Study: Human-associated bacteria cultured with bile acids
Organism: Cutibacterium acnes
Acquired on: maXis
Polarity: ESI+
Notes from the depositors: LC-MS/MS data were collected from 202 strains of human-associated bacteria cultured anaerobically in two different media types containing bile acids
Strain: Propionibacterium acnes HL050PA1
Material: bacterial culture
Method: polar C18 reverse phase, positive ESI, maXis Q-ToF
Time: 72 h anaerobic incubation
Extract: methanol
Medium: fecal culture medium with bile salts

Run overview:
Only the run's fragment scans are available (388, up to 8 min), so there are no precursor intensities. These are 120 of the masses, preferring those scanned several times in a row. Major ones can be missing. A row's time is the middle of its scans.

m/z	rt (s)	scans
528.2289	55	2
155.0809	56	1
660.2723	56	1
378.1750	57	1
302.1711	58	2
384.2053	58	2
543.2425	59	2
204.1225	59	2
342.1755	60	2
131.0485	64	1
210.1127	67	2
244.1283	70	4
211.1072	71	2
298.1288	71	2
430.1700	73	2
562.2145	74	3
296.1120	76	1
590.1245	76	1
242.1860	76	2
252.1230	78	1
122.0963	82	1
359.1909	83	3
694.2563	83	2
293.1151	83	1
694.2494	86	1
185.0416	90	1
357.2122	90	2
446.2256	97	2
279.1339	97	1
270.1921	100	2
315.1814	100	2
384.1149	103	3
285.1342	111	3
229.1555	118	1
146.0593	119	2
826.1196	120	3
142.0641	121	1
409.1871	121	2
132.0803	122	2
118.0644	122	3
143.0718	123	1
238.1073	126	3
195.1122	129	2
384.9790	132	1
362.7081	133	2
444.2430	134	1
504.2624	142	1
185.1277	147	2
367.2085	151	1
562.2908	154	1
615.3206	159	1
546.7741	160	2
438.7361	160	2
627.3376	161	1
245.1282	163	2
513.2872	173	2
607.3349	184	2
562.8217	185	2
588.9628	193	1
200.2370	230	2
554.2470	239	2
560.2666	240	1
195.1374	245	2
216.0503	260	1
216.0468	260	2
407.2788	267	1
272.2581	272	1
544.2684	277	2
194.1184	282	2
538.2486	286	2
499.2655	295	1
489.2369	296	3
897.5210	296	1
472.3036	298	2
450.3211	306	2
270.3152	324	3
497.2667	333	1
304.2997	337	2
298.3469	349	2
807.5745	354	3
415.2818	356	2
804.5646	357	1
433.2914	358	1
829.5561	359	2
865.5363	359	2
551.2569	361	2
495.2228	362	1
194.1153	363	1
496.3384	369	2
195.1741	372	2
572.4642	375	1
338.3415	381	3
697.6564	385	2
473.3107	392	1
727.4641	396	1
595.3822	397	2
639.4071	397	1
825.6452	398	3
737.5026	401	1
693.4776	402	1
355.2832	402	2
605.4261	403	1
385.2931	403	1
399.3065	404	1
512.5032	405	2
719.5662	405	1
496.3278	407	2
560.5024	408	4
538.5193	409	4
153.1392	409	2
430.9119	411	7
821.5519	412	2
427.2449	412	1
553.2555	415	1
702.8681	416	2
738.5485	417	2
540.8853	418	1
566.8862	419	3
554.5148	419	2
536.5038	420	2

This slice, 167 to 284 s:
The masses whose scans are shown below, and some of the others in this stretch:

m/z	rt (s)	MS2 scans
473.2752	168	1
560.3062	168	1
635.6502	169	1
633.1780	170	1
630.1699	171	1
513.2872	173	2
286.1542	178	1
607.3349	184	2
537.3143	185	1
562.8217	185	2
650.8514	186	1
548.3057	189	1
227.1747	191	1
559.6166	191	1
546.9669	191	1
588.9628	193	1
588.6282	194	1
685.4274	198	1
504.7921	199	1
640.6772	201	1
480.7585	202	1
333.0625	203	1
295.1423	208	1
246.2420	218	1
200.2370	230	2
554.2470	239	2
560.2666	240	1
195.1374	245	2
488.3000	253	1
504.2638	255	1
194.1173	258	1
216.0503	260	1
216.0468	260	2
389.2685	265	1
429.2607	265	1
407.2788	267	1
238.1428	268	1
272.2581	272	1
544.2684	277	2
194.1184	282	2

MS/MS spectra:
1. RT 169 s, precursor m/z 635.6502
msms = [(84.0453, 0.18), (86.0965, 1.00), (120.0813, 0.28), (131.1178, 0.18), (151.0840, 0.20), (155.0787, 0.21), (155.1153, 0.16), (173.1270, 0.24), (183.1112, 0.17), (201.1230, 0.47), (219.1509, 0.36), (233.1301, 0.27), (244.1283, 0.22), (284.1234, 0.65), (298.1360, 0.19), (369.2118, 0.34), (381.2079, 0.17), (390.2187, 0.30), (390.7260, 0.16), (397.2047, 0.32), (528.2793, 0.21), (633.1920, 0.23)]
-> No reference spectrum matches. Formula: undetermined. By mass alone: 131.1178 C6H15N2O+, 120.0813 C8H10N+, 86.0965 C5H12N+. Commonly read as 120.0813 (phenylalanine immonium), 86.0965 (leucine or isoleucine immonium), though other structures fit.

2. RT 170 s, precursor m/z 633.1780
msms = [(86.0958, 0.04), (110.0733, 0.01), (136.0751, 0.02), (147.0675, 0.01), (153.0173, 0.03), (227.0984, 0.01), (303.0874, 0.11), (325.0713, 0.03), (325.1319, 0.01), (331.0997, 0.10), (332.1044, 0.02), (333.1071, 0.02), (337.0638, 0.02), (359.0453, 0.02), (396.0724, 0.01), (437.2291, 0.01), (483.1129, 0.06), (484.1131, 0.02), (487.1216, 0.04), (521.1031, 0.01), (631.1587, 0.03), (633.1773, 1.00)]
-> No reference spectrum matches. Formula candidates: C25H33N2O17+, score 0.10. By mass alone: 86.0958 C5H12N+. Commonly read as 86.0958 (leucine or isoleucine immonium), though other structures fit.

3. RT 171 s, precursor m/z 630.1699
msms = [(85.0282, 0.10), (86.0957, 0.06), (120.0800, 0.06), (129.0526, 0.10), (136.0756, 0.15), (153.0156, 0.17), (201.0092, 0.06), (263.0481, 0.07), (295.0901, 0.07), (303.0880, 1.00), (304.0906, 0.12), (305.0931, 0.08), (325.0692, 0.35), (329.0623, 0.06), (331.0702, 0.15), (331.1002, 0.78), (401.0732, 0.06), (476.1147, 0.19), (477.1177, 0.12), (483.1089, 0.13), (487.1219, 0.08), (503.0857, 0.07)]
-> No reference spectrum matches. Formula: undetermined. By mass alone: 136.0756 C8H10NO+, 120.0800 C8H10N+, 86.0957 C5H12N+, 85.0282 C4H5O2+. Commonly read as 136.0756 (tyrosine immonium), though other structures fit.

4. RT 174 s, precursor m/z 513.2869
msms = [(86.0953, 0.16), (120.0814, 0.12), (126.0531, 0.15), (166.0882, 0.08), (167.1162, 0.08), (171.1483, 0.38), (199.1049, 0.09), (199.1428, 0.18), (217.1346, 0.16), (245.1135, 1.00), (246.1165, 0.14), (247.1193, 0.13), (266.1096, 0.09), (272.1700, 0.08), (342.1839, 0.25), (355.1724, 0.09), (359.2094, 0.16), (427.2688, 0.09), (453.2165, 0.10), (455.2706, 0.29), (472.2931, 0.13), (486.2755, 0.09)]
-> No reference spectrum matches. Formula: undetermined. By mass alone: 86.0953 C5H12N+. Commonly read as 86.0953 (leucine or isoleucine immonium), though other structures fit.

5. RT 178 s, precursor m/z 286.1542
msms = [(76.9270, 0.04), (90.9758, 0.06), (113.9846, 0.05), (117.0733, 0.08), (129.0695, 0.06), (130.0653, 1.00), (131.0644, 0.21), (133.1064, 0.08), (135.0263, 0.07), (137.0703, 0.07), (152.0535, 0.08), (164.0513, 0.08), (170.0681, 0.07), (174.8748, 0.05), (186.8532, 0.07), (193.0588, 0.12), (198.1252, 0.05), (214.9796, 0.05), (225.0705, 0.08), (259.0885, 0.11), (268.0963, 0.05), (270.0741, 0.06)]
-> Ion C16H20N3O2+, likely [M+H]+ of C16H19N3O2; structure open. This scan alone may not settle the call. Confidence 0.86.
Assigned peaks: 129.0695 = C10H9+ loss of C6H11N3O2 | 130.0653 = C9H8N+ loss of C7H12N2O2 | 137.0703 = C7H9N2O+ loss of C9H11NO

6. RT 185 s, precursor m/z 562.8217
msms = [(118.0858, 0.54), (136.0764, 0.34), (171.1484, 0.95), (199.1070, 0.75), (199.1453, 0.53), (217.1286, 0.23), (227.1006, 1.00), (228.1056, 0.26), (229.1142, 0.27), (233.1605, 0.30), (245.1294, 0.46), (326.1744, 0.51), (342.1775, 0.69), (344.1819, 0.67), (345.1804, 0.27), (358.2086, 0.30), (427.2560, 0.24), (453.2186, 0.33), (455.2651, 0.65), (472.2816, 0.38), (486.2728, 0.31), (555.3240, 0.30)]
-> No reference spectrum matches. Formula: undetermined. By mass alone: 118.0858 C5H12NO2+.

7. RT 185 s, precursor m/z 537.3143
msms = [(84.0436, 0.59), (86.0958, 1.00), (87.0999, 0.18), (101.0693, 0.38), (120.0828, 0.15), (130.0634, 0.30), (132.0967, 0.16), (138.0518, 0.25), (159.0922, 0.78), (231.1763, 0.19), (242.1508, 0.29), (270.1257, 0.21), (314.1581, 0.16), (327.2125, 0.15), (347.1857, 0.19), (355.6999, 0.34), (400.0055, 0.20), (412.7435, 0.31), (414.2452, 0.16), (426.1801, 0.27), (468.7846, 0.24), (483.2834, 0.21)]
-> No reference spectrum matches. Formula: undetermined. By mass alone: 86.0958 C5H12N+, 84.0436 C4H6NO+. Commonly read as 86.0958 (leucine or isoleucine immonium), 84.0436 (glutamate or glutamine fragment), though other structures fit.

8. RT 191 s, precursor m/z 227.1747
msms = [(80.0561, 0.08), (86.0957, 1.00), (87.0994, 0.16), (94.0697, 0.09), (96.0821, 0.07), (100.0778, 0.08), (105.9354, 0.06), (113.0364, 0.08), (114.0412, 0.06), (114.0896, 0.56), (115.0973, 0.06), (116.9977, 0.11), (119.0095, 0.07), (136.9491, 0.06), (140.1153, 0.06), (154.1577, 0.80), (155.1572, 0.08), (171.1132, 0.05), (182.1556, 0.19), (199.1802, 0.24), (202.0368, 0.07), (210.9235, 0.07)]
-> Ion formula C12H23N2O2+; adduct and structure open. This scan alone may not settle the call. Confidence 0.97.
Assigned peaks: 86.0957 = C5H12N+ loss of C7H11NO2 | 154.1577 = C10H20N+ loss of C2H3NO2 | 171.1132 = C8H15N2O2+ loss of C4H8 | 199.1802 = C11H23N2O+ loss of CO

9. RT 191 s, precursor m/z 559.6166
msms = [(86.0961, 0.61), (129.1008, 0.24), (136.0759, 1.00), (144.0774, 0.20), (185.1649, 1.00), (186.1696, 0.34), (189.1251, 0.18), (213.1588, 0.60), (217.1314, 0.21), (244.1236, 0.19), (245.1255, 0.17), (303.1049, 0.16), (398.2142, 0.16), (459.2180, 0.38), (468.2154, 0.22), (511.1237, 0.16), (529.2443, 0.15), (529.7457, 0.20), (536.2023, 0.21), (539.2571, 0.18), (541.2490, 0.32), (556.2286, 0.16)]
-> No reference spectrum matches. Formula: undetermined. By mass alone: 136.0759 C8H10NO+, 86.0961 C5H12N+. Commonly read as 136.0759 (tyrosine immonium), 86.0961 (leucine or isoleucine immonium), though other structures fit.

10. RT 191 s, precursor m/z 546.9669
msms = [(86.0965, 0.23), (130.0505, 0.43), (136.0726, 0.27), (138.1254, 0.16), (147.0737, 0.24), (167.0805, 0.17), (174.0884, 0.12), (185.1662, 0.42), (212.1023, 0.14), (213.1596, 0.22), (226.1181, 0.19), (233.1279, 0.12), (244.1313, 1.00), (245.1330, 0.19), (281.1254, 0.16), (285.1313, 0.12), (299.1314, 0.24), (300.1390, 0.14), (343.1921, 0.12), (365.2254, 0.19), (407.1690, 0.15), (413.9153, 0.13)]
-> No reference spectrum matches. Formula: undetermined. By mass alone: 86.0965 C5H12N+. Commonly read as 86.0965 (leucine or isoleucine immonium), though other structures fit.

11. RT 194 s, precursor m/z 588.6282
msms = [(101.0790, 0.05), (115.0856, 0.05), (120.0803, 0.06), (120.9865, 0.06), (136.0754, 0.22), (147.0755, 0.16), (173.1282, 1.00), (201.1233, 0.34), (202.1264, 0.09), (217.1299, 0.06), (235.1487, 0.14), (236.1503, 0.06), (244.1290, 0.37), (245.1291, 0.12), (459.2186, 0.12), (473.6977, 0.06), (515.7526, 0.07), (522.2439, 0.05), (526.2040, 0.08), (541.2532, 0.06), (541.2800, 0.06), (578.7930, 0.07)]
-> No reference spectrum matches. Formula: undetermined. By mass alone: 147.0755 C5H11N2O3+, 136.0754 C8H10NO+, 120.0803 C8H10N+, 115.0856 C5H11N2O+. Commonly read as 136.0754 (tyrosine immonium), though other structures fit.

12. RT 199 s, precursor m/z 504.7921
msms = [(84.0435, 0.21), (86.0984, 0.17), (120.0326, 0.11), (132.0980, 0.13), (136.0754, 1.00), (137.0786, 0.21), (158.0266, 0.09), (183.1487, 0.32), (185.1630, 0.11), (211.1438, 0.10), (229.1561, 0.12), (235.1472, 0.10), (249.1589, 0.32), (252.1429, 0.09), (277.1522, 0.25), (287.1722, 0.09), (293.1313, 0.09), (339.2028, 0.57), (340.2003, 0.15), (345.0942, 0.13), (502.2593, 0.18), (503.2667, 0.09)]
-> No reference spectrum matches. Formula: undetermined. By mass alone: 136.0754 C8H10NO+, 84.0435 C4H6NO+. Commonly read as 136.0754 (tyrosine immonium), 84.0435 (glutamate or glutamine fragment), though other structures fit.

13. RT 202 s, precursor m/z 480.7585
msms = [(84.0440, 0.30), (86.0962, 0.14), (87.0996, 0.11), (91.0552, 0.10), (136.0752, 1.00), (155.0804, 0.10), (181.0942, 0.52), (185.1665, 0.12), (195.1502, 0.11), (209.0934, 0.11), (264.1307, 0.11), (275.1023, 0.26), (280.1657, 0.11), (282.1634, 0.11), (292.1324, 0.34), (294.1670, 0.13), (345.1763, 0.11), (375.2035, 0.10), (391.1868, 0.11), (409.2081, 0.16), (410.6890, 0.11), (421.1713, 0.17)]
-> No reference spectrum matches. Formula: undetermined. By mass alone: 86.0962 C5H12N+, 84.0440 C4H6NO+. Commonly read as 84.0440 (glutamate or glutamine fragment), though other structures fit.

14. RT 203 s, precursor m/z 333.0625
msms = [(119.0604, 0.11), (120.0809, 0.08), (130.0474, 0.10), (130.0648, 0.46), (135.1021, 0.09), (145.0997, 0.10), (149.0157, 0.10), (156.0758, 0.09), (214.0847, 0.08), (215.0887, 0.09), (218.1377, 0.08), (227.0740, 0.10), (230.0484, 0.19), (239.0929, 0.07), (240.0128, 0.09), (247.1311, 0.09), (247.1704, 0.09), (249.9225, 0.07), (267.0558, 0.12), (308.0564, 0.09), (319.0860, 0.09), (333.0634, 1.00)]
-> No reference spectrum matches. Formula: undetermined. By mass alone: 130.0648 C9H8N+, 120.0809 C8H10N+. Commonly read as 130.0648 (indole methylene), 120.0809 (phenylalanine immonium), though other structures fit.

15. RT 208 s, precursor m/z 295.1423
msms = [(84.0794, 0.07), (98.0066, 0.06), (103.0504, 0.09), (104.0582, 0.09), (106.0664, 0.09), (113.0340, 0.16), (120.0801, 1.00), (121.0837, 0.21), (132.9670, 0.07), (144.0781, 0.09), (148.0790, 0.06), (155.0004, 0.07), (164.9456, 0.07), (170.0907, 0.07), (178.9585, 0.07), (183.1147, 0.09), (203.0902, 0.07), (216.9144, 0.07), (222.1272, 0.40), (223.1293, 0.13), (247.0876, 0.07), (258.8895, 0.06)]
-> Ion C18H19N2O2+, likely [M+H]+ of C18H18N2O2; structure open. This scan alone may not settle the call. Confidence 0.73.
Assigned peaks: 103.0504 = C3H7N2O2+ loss of C15H12 | 113.0340 = C4H5N2O2+ loss of C14H14 | 120.0801 = C8H10N+ loss of C10H9NO2 | 222.1272 = C16H16N+ loss of C2H3NO2

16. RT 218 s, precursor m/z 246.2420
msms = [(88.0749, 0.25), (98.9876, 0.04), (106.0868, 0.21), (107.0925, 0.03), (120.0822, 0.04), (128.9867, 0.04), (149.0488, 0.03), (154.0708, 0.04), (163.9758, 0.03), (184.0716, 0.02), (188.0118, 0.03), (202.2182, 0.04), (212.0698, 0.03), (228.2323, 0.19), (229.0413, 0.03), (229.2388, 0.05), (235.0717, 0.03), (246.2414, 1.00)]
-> Ion formula C14H32NO2+; adduct and structure open. This scan alone may not settle the call. Confidence 0.96.
Assigned peaks: 228.2323 = C14H30NO+ loss of H2O | 246.2414 = C14H32NO2+ precursor

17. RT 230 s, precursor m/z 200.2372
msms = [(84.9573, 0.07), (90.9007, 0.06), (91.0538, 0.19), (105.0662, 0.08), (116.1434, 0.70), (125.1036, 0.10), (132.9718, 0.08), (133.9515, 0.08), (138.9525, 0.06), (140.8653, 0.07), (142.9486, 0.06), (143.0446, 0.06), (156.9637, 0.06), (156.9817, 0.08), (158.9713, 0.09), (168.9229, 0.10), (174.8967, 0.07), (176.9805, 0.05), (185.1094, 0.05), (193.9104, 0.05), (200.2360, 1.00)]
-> Ion formula probably C13H30N+.

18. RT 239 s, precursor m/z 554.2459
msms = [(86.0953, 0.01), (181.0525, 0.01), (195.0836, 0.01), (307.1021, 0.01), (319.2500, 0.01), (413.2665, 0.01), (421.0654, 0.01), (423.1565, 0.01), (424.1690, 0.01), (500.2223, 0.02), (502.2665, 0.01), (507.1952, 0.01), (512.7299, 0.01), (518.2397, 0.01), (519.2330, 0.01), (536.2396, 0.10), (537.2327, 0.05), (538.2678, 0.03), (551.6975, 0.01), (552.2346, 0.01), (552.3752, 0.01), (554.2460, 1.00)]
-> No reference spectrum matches. Formula: undetermined. By mass alone: 86.0953 C5H12N+.

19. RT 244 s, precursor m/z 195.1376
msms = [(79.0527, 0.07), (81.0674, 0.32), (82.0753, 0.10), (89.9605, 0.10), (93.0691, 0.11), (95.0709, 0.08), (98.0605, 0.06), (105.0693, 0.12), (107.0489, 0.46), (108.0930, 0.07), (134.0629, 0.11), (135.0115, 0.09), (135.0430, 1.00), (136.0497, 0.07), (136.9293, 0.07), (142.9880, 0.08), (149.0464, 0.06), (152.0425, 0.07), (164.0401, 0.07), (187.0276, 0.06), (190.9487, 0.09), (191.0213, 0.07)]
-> Ion C12H19O2+, likely [M+H]+ of C12H18O2; structure open. Much of the strong signal is not assigned to this ion.

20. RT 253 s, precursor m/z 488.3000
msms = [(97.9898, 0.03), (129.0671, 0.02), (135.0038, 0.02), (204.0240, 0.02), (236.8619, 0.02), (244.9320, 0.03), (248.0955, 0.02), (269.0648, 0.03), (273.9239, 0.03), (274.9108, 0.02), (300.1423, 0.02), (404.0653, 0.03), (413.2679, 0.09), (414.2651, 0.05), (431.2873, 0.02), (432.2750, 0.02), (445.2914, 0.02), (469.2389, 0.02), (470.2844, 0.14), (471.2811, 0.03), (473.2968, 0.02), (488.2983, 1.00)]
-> Ion formula C26H43NNaO6+; adduct and structure open. This scan alone may not settle the call.

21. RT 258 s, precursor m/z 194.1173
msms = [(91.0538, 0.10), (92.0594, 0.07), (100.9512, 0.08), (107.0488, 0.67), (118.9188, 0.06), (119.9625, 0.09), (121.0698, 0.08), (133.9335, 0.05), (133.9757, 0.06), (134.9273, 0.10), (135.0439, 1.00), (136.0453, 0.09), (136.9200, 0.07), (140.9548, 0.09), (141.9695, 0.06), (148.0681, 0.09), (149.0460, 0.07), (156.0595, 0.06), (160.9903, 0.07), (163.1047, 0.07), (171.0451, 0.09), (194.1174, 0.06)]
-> Ion formula C11H16NO2+; adduct and structure open. This scan alone may not settle the call. Confidence 0.98.
Assigned peaks: 91.0538 = C7H7+ loss of C4H9NO2 | 107.0488 = C7H7O+ loss of C4H9NO | 135.0439 = C8H7O2+ loss of C3H9N | 194.1174 = C11H16NO2+ precursor
Chance of each structure for C11H16NO2 [M]+: (4-carboxyphenyl)methyl-trimethylazanium, C[N+](C)(C)Cc1ccc(C(=O)O)cc1, p=24% | something else, p=76%

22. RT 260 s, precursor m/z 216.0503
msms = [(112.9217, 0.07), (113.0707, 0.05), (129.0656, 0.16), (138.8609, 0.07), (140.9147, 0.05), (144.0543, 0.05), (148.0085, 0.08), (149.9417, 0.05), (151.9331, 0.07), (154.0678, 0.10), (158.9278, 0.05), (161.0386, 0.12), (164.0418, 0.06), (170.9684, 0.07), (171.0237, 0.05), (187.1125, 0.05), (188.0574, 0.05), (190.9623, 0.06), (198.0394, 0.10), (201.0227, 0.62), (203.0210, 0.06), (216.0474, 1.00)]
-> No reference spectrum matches. Formula: undetermined. Precursor loses H2O to 198.0394. By mass alone: 144.0543 C8H6N3+.

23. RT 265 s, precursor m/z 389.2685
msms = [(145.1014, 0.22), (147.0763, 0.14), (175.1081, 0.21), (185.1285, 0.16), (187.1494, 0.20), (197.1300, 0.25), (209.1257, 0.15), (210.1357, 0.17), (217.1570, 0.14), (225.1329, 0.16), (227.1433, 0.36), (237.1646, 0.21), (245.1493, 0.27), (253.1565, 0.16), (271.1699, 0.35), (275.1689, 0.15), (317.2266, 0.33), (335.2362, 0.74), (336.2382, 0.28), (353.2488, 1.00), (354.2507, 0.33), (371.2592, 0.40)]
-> Ion formula C24H37O4+; adduct and structure open.

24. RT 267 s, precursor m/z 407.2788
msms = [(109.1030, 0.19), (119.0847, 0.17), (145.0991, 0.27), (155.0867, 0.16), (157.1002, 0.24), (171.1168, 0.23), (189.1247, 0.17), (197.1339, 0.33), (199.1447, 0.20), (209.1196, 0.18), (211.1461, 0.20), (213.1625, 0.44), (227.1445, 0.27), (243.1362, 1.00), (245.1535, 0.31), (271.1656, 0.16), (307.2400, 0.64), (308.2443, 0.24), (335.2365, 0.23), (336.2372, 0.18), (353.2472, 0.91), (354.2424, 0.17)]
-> Ion formula C24H39O5+; adduct and structure open. This scan alone may not settle the call.

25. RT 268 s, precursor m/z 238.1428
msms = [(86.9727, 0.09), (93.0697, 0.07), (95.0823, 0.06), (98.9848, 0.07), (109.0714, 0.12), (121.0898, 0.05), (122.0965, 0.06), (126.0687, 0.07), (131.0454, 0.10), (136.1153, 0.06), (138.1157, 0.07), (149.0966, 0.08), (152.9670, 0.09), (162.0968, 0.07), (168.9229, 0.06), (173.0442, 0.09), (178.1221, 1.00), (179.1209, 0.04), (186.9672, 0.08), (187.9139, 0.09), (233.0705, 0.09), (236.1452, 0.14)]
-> Ion C13H20NO3+, likely [M+H]+ of C13H19NO3; structure open. This scan alone may not settle the call. Confidence 0.83.
Assigned peaks: 93.0697 = C7H9+ loss of C6H11NO3 | 122.0965 = C8H12N+ loss of C5H8O3 | 178.1221 = C11H16NO+ loss of C2H4O2

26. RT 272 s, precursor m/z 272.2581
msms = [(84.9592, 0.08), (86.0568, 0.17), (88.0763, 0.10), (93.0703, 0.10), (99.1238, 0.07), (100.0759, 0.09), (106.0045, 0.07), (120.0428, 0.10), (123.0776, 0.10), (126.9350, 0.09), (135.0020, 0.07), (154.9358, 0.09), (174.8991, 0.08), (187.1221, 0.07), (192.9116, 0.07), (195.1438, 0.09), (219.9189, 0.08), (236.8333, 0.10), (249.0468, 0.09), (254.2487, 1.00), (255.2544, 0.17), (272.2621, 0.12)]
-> Ion formula C16H34NO2+; adduct and structure open.

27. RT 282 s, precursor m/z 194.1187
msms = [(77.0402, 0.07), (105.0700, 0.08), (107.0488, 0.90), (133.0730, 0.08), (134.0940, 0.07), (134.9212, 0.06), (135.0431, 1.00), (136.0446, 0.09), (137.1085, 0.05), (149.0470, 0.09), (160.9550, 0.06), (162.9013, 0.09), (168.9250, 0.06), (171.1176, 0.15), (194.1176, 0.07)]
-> Ion formula C11H16NO2+; adduct and structure open. This scan alone may not settle the call. Confidence 0.98.
Assigned peaks: 105.0700 = C8H9+ loss of C3H7NO2 | 107.0488 = C7H7O+ loss of C4H9NO | 135.0431 = C8H7O2+ loss of C3H9N | 194.1176 = C11H16NO2+ precursor

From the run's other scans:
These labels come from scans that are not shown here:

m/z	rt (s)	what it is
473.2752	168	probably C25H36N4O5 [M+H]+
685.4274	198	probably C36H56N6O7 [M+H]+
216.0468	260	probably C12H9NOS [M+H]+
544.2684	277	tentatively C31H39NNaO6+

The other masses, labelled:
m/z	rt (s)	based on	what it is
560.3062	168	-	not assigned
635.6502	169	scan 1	not assigned
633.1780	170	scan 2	not assigned
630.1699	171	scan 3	not assigned
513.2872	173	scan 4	not assigned
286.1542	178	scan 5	probably C16H19N3O2 [M+H]+
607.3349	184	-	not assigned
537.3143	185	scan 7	not assigned
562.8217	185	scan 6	not assigned
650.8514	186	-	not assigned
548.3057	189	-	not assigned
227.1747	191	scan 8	probably C12H23N2O2+
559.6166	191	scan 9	not assigned
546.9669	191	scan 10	not assigned
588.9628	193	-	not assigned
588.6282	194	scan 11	not assigned
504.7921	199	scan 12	not assigned
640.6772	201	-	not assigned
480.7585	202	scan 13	not assigned
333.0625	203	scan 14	not assigned
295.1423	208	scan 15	probably C18H18N2O2 [M+H]+
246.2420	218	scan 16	probably C14H32NO2+
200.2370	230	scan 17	tentatively C13H30N+
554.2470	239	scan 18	not assigned
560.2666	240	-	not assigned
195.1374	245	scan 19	probably C12H18O2 [M+H]+ (the spectrum may be mixed)
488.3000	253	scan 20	probably C26H43NNaO6+
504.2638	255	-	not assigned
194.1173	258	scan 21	probably C11H16NO2+
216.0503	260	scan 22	not assigned
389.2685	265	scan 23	probably C24H37O4+
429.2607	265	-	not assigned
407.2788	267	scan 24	probably C24H39O5+
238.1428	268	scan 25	probably C13H19NO3 [M+H]+
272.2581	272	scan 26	probably C16H34NO2+
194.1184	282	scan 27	probably C11H16NO2+